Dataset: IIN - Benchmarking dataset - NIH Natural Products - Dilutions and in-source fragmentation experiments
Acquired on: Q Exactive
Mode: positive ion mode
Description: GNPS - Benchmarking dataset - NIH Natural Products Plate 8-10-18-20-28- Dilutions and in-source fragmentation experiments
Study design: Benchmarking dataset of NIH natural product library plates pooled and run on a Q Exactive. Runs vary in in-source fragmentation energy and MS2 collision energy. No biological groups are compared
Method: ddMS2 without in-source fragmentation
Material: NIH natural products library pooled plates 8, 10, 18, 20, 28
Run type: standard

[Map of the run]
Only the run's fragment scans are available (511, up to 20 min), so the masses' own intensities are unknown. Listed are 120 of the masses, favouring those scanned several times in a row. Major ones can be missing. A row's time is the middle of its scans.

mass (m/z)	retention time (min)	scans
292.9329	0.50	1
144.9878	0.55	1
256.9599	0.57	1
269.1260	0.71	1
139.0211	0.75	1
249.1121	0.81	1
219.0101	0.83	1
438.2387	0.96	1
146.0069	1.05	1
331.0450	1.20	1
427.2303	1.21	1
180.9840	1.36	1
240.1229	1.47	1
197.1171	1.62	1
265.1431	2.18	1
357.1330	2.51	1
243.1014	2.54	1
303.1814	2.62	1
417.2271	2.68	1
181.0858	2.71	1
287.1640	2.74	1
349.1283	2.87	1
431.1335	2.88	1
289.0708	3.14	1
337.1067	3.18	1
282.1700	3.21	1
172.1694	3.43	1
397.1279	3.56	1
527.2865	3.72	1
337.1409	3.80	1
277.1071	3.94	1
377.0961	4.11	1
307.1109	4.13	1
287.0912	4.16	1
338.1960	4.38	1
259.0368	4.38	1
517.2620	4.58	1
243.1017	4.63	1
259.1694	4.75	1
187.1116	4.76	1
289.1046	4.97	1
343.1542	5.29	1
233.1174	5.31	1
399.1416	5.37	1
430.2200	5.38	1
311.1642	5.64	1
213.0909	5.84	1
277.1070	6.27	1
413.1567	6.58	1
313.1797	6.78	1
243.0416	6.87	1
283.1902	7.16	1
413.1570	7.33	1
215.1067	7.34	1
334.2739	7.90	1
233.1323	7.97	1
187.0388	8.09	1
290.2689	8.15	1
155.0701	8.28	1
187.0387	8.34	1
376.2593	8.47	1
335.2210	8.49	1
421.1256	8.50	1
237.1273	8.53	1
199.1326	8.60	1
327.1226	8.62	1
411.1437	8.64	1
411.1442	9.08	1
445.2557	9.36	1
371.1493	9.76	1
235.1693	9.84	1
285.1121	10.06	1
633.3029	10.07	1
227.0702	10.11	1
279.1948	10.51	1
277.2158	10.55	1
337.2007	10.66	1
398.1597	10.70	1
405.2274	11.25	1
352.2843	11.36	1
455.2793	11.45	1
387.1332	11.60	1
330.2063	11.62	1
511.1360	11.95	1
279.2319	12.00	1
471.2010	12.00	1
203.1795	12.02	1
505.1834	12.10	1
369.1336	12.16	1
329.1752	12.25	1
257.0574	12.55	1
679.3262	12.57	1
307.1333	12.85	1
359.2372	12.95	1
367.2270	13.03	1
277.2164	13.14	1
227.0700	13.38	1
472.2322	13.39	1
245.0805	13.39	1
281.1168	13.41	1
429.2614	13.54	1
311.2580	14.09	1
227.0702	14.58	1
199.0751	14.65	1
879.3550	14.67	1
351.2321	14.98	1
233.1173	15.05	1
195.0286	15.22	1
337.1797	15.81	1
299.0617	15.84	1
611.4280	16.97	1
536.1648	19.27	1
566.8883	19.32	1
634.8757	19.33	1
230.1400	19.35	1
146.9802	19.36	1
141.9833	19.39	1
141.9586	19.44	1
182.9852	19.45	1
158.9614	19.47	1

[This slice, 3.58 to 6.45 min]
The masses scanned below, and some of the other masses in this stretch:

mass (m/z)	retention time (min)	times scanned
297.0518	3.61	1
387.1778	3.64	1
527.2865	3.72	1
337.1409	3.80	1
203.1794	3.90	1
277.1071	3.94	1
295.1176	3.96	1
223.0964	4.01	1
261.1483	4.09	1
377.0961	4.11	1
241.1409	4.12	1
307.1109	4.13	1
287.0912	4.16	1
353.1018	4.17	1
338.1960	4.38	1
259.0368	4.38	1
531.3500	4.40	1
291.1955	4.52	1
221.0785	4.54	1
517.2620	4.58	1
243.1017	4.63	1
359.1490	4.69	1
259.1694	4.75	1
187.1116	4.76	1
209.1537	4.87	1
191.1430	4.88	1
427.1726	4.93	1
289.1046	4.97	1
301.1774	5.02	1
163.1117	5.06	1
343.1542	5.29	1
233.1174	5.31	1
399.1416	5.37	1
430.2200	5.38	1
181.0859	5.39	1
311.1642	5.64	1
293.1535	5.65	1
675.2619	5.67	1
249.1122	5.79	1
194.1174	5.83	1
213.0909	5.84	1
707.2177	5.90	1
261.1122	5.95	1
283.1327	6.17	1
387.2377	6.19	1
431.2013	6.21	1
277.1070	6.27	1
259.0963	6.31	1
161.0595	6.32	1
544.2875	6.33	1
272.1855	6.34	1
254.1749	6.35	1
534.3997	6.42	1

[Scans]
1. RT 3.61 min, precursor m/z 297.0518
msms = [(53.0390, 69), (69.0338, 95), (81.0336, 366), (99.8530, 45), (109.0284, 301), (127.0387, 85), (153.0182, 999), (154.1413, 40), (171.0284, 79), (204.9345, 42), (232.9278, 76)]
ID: Tentative formulas, best first: C13H14O6P+ 0.81; C10H12F3N2O3S+ 0.11. Top candidate: [M+H]+ of C13H13O6P. Assuming C13H14O6P+: assigned ions: 127.0387 C6H7O3+, 109.0284 C6H5O2+, 81.0336 C5H5O+, 69.0338 C4H5O+, 53.0390 C4H5+. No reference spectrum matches.

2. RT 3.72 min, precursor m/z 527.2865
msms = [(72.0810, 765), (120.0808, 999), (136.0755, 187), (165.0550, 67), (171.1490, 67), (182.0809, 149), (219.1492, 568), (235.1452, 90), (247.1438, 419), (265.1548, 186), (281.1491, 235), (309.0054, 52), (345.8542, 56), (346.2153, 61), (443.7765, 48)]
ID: Tentatively Val-Phe-Val-Tyr, CC(C)C(N)C(=O)NC(Cc1ccccc1)C(=O)NC(C(=O)NC(Cc1ccc(O)cc1)C(=O)O)C(C)C or a related isomer (C28H38N4O6, [M+H]+).
Annotated peaks: 72.0810: C4H10N+; 120.0808: C8H10N+; 136.0755: C8H10NO+; 165.0550: C9H9O3+; 171.1490: C9H19N2O+; 182.0809: C9H12NO3+; 219.1492: C13H19N2O+; 247.1438: C14H19N2O2+; 265.1548: C14H21N2O3+; 281.1491: C14H21N2O4+

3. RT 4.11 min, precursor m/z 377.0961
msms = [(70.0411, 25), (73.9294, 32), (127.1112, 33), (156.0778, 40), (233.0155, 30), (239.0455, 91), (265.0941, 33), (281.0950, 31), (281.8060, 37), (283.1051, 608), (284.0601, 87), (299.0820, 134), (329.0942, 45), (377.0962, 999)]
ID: Likely Gliovictin, CSC1(CO)C(=O)N(C)C(Cc2ccccc2)(SC)C(=O)N1C or a close isomer (C16H22N2O3S2, [M+Na]+). Class: Carboxylic acids and derivatives.
Annotated peaks: 127.1112: C8H15O+; 156.0778: C9H11NNa+; 239.0455: C8H12N2NaO3S+; 281.0950: C13H17N2O3S+ loss of C3H5NaS; 283.1051: C14H16N2NaO3+ loss of C2H6S2; 299.0820: C14H16N2NaO2S+ loss of C2H6OS; 377.0962: C16H22N2NaO3S2+ (precursor)

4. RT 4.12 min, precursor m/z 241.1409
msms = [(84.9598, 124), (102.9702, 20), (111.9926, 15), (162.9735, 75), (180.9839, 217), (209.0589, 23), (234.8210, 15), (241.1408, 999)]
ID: Likely inorganic or metal-containing ion.

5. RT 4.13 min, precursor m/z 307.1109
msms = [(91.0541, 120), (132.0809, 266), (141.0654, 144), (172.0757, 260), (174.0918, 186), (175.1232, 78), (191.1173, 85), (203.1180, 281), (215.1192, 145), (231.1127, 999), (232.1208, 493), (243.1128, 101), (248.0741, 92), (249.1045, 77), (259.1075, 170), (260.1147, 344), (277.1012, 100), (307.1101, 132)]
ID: Ion C15H19N2O3S+, likely [M+H]+ of C15H18N2O3S; structure open.
Chance of each structure for C15H18N2O3S [M+H]+: CSC1(CO)C(=O)N(C)C(=Cc2ccccc2)C(=O)N1C 46%; other 54%
Annotated peaks: 91.0541: C7H7+; 132.0809: C9H10N+; 141.0654: C6H9N2O2+; 172.0757: C11H10NO+; 174.0918: C11H12NO+; 175.1232: C11H15N2+; 191.1173: C11H15N2O+; 203.1180: C12H15N2O+; 231.1127: C13H15N2O2+ loss of C2H4OS; 232.1208: C13H16N2O2+•; 243.1128: C14H15N2O2+ loss of CH4OS; 248.0741: C13H14NO2S+ loss of C2H5NO; 249.1045: C13H17N2OS+ loss of C2H2O2; 259.1075: C14H15N2O3+ loss of CH4S; 260.1147: C14H16N2O3+•; 277.1012: C14H17N2O2S+ loss of CH2O; 307.1101: C15H19N2O3S+ (precursor)

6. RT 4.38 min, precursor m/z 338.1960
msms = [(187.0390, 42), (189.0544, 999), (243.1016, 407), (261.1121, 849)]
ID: Ion C18H28NO5+, likely [M+NH4]+ of C18H24O5; structure open. Class: Coumarins and derivatives.
Chance of each structure for C18H24O5 [M+NH4]+: COc1ccc2ccc(=O)oc2c1CC(O)C(C)(C)OC(C)C (in silico) 19%; other 81%
Annotated peaks: 243.1016: C15H15O3+; 261.1121: C15H17O4+

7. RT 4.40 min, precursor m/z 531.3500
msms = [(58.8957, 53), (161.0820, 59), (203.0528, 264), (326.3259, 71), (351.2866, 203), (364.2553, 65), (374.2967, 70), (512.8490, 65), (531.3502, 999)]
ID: Neutral losses: C6H12O6 to 351.2866. By mass alone: 161.0820 C8H9N4+. Formula: undetermined. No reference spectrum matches.

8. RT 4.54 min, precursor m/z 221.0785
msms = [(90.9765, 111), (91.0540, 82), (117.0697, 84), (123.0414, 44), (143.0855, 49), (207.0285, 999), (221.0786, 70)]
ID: By mass alone: 91.0540 C7H7+. Formula: undetermined. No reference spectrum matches.

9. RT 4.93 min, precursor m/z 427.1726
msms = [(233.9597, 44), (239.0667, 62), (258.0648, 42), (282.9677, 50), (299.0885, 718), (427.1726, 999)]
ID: [M+Na]+ of C22H28O7; best candidate, uncertain: Asteltoxin C, COc1cc(=O)oc(C=CC=CC=CC2OC3OC(C)C(C)(O)C3(C)C2O)c1C.
Chance of each structure for C22H28O7 [M+Na]+: Asteltoxin C, COc1cc(=O)oc(C=CC=CC=CC2OC3OC(C)C(C)(O)C3(C)C2O)c1C 52%; other 48%
Annotated peaks: 239.0667: C13H12NaO3+; 299.0885: C15H16NaO5+; 427.1726: C22H28NaO7+ (precursor)

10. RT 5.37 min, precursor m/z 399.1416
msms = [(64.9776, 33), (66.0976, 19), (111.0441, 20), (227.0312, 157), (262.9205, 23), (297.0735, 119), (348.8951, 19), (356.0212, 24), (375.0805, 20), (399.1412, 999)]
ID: Ion formula probably C20H24NaO7+.
Annotated peaks: 111.0441: C6H7O2+; 227.0312: C11H8NaO4+; 297.0735: C15H14NaO5+; 399.1412: C20H24NaO7+ (precursor)

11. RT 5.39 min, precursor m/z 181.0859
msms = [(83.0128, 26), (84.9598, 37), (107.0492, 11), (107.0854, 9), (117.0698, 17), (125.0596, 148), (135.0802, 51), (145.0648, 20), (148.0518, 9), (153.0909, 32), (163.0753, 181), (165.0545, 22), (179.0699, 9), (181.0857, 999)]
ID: Tentatively 6-ethyl-2,4-dihydroxy-3-methylbenzaldehyde, CCc1cc(O)c(C)c(O)c1C=O or a related isomer (C10H12O3, [M+H]+). Class: Organooxygen compounds.
Chance of each structure for C10H12O3 [M+H]+: 6-ethyl-2,4-dihydroxy-3-methylbenzaldehyde, CCc1cc(O)c(C)c(O)c1C=O 28%; 2-ethyl-4,6-dihydroxy-3-methylbenzaldehyde, CCc1c(C)c(O)cc(O)c1C=O 4%; other 68%
Annotated peaks: 83.0128: C4H3O2+ loss of C6H10O; 107.0492: C7H7O+ loss of C3H6O2; 107.0854: C8H11+ loss of C2H2O3; 117.0698: C9H9+ loss of CH2O2 + H2O; 125.0596: C7H9O2+ loss of C3H4O; 135.0802: C9H11O+ loss of CH2O2; 145.0648: C10H9O+ loss of 2 H2O; 153.0909: C9H13O2+ loss of CO; 163.0753: C10H11O2+ loss of H2O; 165.0545: C9H9O3+ loss of CH4; 181.0857: C10H13O3+ (precursor)

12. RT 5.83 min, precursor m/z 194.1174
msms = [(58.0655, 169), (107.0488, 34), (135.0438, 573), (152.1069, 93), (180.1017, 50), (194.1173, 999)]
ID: [M]+ of C11H16NO2; best candidate, uncertain: (4-carboxyphenyl)methyl-trimethylazanium, C[N+](C)(C)Cc1ccc(C(=O)O)cc1.
Chance of each structure for C11H16NO2 [M]+: (4-carboxyphenyl)methyl-trimethylazanium, C[N+](C)(C)Cc1ccc(C(=O)O)cc1 56%; (3-carboxyphenyl)methyl-trimethylazanium, C[N+](C)(C)Cc1cccc(C(=O)O)c1 6%; other 38%
Annotated peaks: 58.0655: C3H8N+; 107.0488: C7H7O+ loss of C4H9NO; 135.0438: C8H7O2+ loss of C3H9N; 152.1069: C9H14NO+ loss of C2H2O; 180.1017: C10H14NO2+ loss of CH2; 194.1173: C11H16NO2+ (precursor)

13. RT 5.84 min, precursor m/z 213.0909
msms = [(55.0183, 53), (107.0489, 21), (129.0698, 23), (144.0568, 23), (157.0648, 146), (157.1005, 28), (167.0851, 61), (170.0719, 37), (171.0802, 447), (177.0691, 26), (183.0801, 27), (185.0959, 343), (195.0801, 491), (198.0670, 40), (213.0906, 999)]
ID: Composition C14H13O2+; not identified further.
Annotated peaks: 55.0183: C3H3O+; 107.0489: C7H7O+; 129.0698: C10H9+ loss of C4H4O2; 157.0648: C11H9O+ loss of C3H4O; 157.1005: C12H13+ loss of C2O2; 167.0851: C13H11+ loss of CH2O2; 171.0802: C12H11O+ loss of C2H2O; 177.0691: C14H9+ loss of 2 H2O; 183.0801: C13H11O+ loss of CH2O; 185.0959: C13H13O+ loss of CO; 195.0801: C14H11O+ loss of H2O; 213.0906: C14H13O2+ (precursor)

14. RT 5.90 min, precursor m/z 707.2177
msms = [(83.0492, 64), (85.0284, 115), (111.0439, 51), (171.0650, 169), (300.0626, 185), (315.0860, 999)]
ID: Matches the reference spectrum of Isolinariinn C. Formula C33H38O17, ion [M+H]+, structure COc1ccc(-c2cc(=O)c3c(O)c(OC)c(OC4OC(COC5OC(C)C(O)C(OC(C)=O)C5OC(C)=O)C(O)C(O)C4O)cc3o2)cc1. A positional isomer or stereoisomer could give the same spectrum. (Flavonoids).
Annotated peaks: 83.0492: C5H7O+; 85.0284: C4H5O2+; 111.0439: C6H7O2+; 171.0650: C8H11O4+; 300.0626: C16H12O6+•; 315.0860: C17H15O6+

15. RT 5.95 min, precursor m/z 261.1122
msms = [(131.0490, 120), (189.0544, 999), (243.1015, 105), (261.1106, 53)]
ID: Composition C15H17O4+; not identified further. Class: Coumarins and derivatives.
Annotated peaks: 131.0490: C9H7O+; 189.0544: C11H9O3+ loss of C4H8O; 243.1015: C15H15O3+ loss of H2O; 261.1106: C15H17O4+ (precursor)

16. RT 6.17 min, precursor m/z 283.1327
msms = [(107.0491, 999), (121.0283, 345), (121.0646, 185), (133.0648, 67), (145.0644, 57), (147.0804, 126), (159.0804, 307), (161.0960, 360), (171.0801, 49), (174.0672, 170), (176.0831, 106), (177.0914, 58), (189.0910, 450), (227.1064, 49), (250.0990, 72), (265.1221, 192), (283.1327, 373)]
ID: Composition C18H19O3+; not identified further.
Annotated peaks: 107.0491: C7H7O+; 121.0283: C7H5O2+; 121.0646: C8H9O+; 133.0648: C9H9O+; 145.0644: C10H9O+; 147.0804: C10H11O+; 159.0804: C11H11O+; 161.0960: C11H13O+; 171.0801: C12H11O+; 174.0672: C11H10O2+•; 176.0831: C11H12O2+•; 177.0914: C11H13O2+; 189.0910: C12H13O2+ loss of C6H6O; 227.1064: C15H15O2+ loss of C3H4O; 265.1221: C18H17O2+ loss of H2O; 283.1327: C18H19O3+ (precursor)

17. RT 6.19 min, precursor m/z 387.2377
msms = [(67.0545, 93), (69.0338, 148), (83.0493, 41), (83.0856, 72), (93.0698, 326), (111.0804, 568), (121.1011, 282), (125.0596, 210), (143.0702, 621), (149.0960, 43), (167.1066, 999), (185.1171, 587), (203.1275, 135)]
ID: C20H34O7, seen as [M+H]+. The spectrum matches 2-[5-[2-[2-[5-(2-hydroxypropyl)oxolan-2-yl]propanoyloxy]propyl]oxolan-2-yl]propanoic acid, CC(O)CC1CCC(C(C)C(=O)OC(C)CC2CCC(C(C)C(=O)O)O2)O1 (MSI level 2). Belongs to Carboxylic acids and derivatives.
Annotated peaks: 67.0545: C5H7+; 69.0338: C4H5O+; 83.0493: C5H7O+; 83.0856: C6H11+; 93.0698: C7H9+; 111.0804: C7H11O+; 121.1011: C9H13+; 125.0596: C7H9O2+; 143.0702: C7H11O3+ (*C1CCC(C(C)C(=O)O)O1); 149.0960: C10H13O+; 167.1066: C10H15O2+; 185.1171: C10H17O3+; 203.1275: C10H19O4+

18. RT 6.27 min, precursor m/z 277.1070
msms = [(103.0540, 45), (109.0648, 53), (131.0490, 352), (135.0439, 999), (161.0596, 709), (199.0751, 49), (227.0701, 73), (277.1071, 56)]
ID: Level 2: 7,8-dihydromethysticin | C15H16O5 | [M+H]+ | COC1=CC(=O)OC(CCc2ccc3c(c2)OCO3)C1. Compound class: Kavalactones.
Annotated peaks: 103.0540: C8H7+; 109.0648: C7H9O+; 131.0490: C9H7O+; 135.0439: C8H7O2+ methylenedioxybenzyl or methoxybenzoyl; 161.0596: C10H9O2+; 199.0751: C13H11O2+ loss of C2H6O3; 227.0701: C14H11O3+; 277.1071: C15H17O5+ (precursor)

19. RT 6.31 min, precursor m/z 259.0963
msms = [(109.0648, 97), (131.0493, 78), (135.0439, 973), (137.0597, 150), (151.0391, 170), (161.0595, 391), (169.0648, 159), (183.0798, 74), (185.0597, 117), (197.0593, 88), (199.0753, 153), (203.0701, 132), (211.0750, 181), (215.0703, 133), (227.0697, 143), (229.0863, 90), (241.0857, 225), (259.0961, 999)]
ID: Appears at about the same time as scan 18, and together they fit one molecule, C15H16O5, as [M+H]+ there and [M+H-H2O]+ here. That would make the ion C15H15O4+.
Annotated peaks: 109.0648: C7H9O+; 131.0493: C9H7O+; 135.0439: C8H7O2+; 137.0597: C8H9O2+; 151.0391: C8H7O3+; 161.0595: C10H9O2+ loss of C5H6O2; 169.0648: C12H9O+ loss of C3H6O3; 183.0798: C13H11O+ loss of C2H4O3; 185.0597: C12H9O2+ loss of C3H6O2; 197.0593: C13H9O2+ loss of C2H6O2; 199.0753: C13H11O2+ loss of C2H4O2; 203.0701: C12H11O3+ loss of C3H4O; 211.0750: C14H11O2+ loss of CH4O2; 215.0703: C13H11O3+ loss of C2H4O; 227.0697: C14H11O3+ loss of CH4O; 229.0863: C14H13O3+ loss of CH2O; 241.0857: C15H13O3+ loss of H2O; 259.0961: C15H15O4+ (precursor)

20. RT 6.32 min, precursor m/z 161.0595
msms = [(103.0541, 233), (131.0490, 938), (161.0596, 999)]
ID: Composition C10H9O2+; not identified further. May be an in-source fragment.
Annotated peaks: 103.0541: C8H7+ loss of C2H2O2; 131.0490: C9H7O+ loss of CH2O; 161.0596: C10H9O2+ (precursor)

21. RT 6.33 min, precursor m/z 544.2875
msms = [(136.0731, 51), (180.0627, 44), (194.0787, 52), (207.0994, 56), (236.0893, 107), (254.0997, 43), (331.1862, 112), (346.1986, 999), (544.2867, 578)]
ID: Ion C28H43NNaO8+, likely [M+Na]+ of C28H43NO8; structure open.
Annotated peaks: 136.0731: C6H11NNaO+; 180.0627: C7H11NNaO3+; 194.0787: C8H13NNaO3+; 207.0994: C10H16NaO3+; 236.0893: C10H15NNaO4+; 254.0997: C10H17NNaO5+; 346.1986: C18H29NNaO4+; 544.2867: C28H43NNaO8+ (precursor)

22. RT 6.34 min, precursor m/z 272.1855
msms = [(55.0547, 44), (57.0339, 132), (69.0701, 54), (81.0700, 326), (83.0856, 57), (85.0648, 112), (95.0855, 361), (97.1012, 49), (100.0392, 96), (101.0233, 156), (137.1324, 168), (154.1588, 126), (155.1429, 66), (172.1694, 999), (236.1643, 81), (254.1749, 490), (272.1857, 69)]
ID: 4-oxo-4-(3-oxodecan-2-ylamino)butanoic acid, C14H25NO4, [M+H]+, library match (level 2). SMILES CCCCCCCC(=O)C(C)NC(=O)CCC(=O)O. Belongs to Fatty Acyls.
Annotated peaks: 55.0547: C4H7+; 57.0339: C3H5O+; 69.0701: C5H9+; 81.0700: C6H9+; 83.0856: C6H11+; 85.0648: C5H9O+; 95.0855: C7H11+; 97.1012: C7H13+; 100.0392: C4H6NO2+; 101.0233: C4H5O3+ (*C(=O)CCC(=O)O); 137.1324: C10H17+; 154.1588: C10H20N+; 155.1429: C10H19O+ (*C(C)C(=O)CCCCCCC); 172.1694: C10H22NO+ (*NC(C)C(=O)CCCCCCC); 236.1643: C14H22NO2+ loss of 2 H2O; 254.1749: C14H24NO3+ loss of H2O; 272.1857: C14H26NO4+ (precursor)

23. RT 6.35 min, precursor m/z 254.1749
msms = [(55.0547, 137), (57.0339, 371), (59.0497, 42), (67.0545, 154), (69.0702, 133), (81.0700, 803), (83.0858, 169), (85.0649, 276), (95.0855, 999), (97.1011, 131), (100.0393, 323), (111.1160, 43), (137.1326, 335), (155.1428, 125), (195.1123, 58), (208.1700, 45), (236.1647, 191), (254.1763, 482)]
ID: Appears at about the same time as scan 22, and together they fit one molecule, C14H25NO4, as [M+H]+ there and [M+H-H2O]+ here. The ion is then C14H24NO3+.
Annotated peaks: 55.0547: C4H7+; 57.0339: C3H5O+; 59.0497: C3H7O+; 67.0545: C5H7+; 69.0702: C5H9+; 81.0700: C6H9+; 83.0858: C6H11+; 85.0649: C5H9O+; 95.0855: C7H11+; 97.1011: C7H13+; 100.0393: C4H6NO2+; 111.1160: C8H15+; 137.1326: C10H17+; 155.1428: C10H19O+ loss of C4H5NO2; 208.1700: C13H22NO+ loss of CH2O2; 236.1647: C14H22NO2+ loss of H2O; 254.1763: C14H24NO3+ (precursor)

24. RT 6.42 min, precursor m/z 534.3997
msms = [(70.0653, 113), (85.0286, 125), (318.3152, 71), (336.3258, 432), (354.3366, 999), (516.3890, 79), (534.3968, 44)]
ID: Ion C28H56NO8+, likely [M+H]+ of C28H55NO8; structure open.
Annotated peaks: 70.0653: C4H8N+; 85.0286: C4H5O2+; 336.3258: C22H42NO+; 354.3366: C22H44NO2+; 516.3890: C28H54NO7+ loss of H2O; 534.3968: C28H56NO8+ (precursor)

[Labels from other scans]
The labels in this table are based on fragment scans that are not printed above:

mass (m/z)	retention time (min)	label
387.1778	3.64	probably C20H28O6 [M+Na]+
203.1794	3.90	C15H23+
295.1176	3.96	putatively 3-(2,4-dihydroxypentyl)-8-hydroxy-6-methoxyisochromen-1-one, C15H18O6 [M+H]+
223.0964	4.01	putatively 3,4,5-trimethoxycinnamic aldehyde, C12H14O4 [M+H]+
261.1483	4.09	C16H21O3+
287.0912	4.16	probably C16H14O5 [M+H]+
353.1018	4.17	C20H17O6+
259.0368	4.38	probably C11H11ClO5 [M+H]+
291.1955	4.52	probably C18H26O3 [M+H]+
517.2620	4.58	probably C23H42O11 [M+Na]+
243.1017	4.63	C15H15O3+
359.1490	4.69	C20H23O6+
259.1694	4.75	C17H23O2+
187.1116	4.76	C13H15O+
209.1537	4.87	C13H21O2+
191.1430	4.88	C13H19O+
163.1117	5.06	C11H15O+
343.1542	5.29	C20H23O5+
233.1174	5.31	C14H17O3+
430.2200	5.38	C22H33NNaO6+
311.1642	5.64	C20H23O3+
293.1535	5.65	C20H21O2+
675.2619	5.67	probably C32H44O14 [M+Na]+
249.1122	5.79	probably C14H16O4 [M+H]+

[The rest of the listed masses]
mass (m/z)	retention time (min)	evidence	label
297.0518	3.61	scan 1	unassigned
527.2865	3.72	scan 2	tentatively Val-Phe-Val-Tyr or an isomer, C28H38N4O6 [M+H]+
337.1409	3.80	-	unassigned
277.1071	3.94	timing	probably [M+H-H2O]+ of the molecule that gives 295.1176 (C15H18O6)
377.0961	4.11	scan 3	likely Gliovictin or an isomer, C16H22N2O3S2 [M+Na]+
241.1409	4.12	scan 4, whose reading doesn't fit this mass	unassigned
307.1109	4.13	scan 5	probably C15H18N2O3S [M+H]+
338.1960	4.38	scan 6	probably C18H24O5 [M+NH4]+
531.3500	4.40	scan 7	unassigned
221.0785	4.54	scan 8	unassigned
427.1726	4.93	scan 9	tentatively Asteltoxin C, C22H28O7 [M+Na]+
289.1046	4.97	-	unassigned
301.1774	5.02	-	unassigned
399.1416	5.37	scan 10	tentatively C20H24NaO7+
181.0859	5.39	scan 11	tentatively 6-ethyl-2,4-dihydroxy-3-methylbenzaldehyde or an isomer, C10H12O3 [M+H]+
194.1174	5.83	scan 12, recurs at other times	tentatively (4-carboxyphenyl)methyl-trimethylazanium, C11H16NO2 [M]+, usually a lab contaminant (perhaps background, or a peak's tail)
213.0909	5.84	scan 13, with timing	probably [M+H-2H2O]+ of the molecule that gives 249.1122 (C14H16O4)
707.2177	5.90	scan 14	putatively Isolinariinn C or an isomer, C33H38O17 [M+H]+
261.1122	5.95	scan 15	C15H17O4+
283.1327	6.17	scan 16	C18H19O3+
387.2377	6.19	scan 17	putatively 2-[5-[2-[2-[5-(2-hydroxypropyl)oxolan-2-yl]propanoyloxy]propyl]oxolan-2-yl]propanoic acid, C20H34O7 [M+H]+
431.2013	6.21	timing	probably [M+2Na-H]+ of the molecule that gives 387.2377 (C20H34O7)
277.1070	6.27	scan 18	putatively 7,8-dihydromethysticin, C15H16O5 [M+H]+
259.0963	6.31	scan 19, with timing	probably [M+H-H2O]+ of the molecule that gives 277.1070 (putatively 7,8-dihydromethysticin)
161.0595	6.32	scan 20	C10H9O2+
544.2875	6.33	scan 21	probably C28H43NO8 [M+Na]+
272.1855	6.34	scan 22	putatively 4-oxo-4-(3-oxodecan-2-ylamino)butanoic acid, C14H25NO4 [M+H]+
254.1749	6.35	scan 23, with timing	probably [M+H-H2O]+ of the molecule that gives 272.1855 (putatively 4-oxo-4-(3-oxodecan-2-ylamino)butanoic acid)
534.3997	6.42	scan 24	probably C28H55NO8 [M+H]+

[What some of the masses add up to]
- At 3.96 min, 2 masses probably come from one molecule, putatively 3-(2,4-dihydroxypentyl)-8-hydroxy-6-methoxyisochromen-1-one (C15H18O6): 295.1176 [M+H]+ and 277.1071 [M+H-H2O]+.
- At 5.79 min, 2 masses probably come from one molecule, C14H16O4: 249.1122 [M+H]+ and 213.0909 [M+H-2H2O]+.
- At 6.19 min, 2 masses probably come from one molecule, putatively 2-[5-[2-[2-[5-(2-hydroxypropyl)oxolan-2-yl]propanoyloxy]propyl]oxolan-2-yl]propanoic acid (C20H34O7): 387.2377 [M+H]+ and 431.2013 [M+2Na-H]+.
- At 6.27 min, 2 masses probably come from one molecule, putatively 7,8-dihydromethysticin (C15H16O5): 277.1070 [M+H]+ and 259.0963 [M+H-H2O]+.
- At 6.34 min, 2 masses probably come from one molecule, putatively 4-oxo-4-(3-oxodecan-2-ylamino)butanoic acid (C14H25NO4): 272.1855 [M+H]+ and 254.1749 [M+H-H2O]+.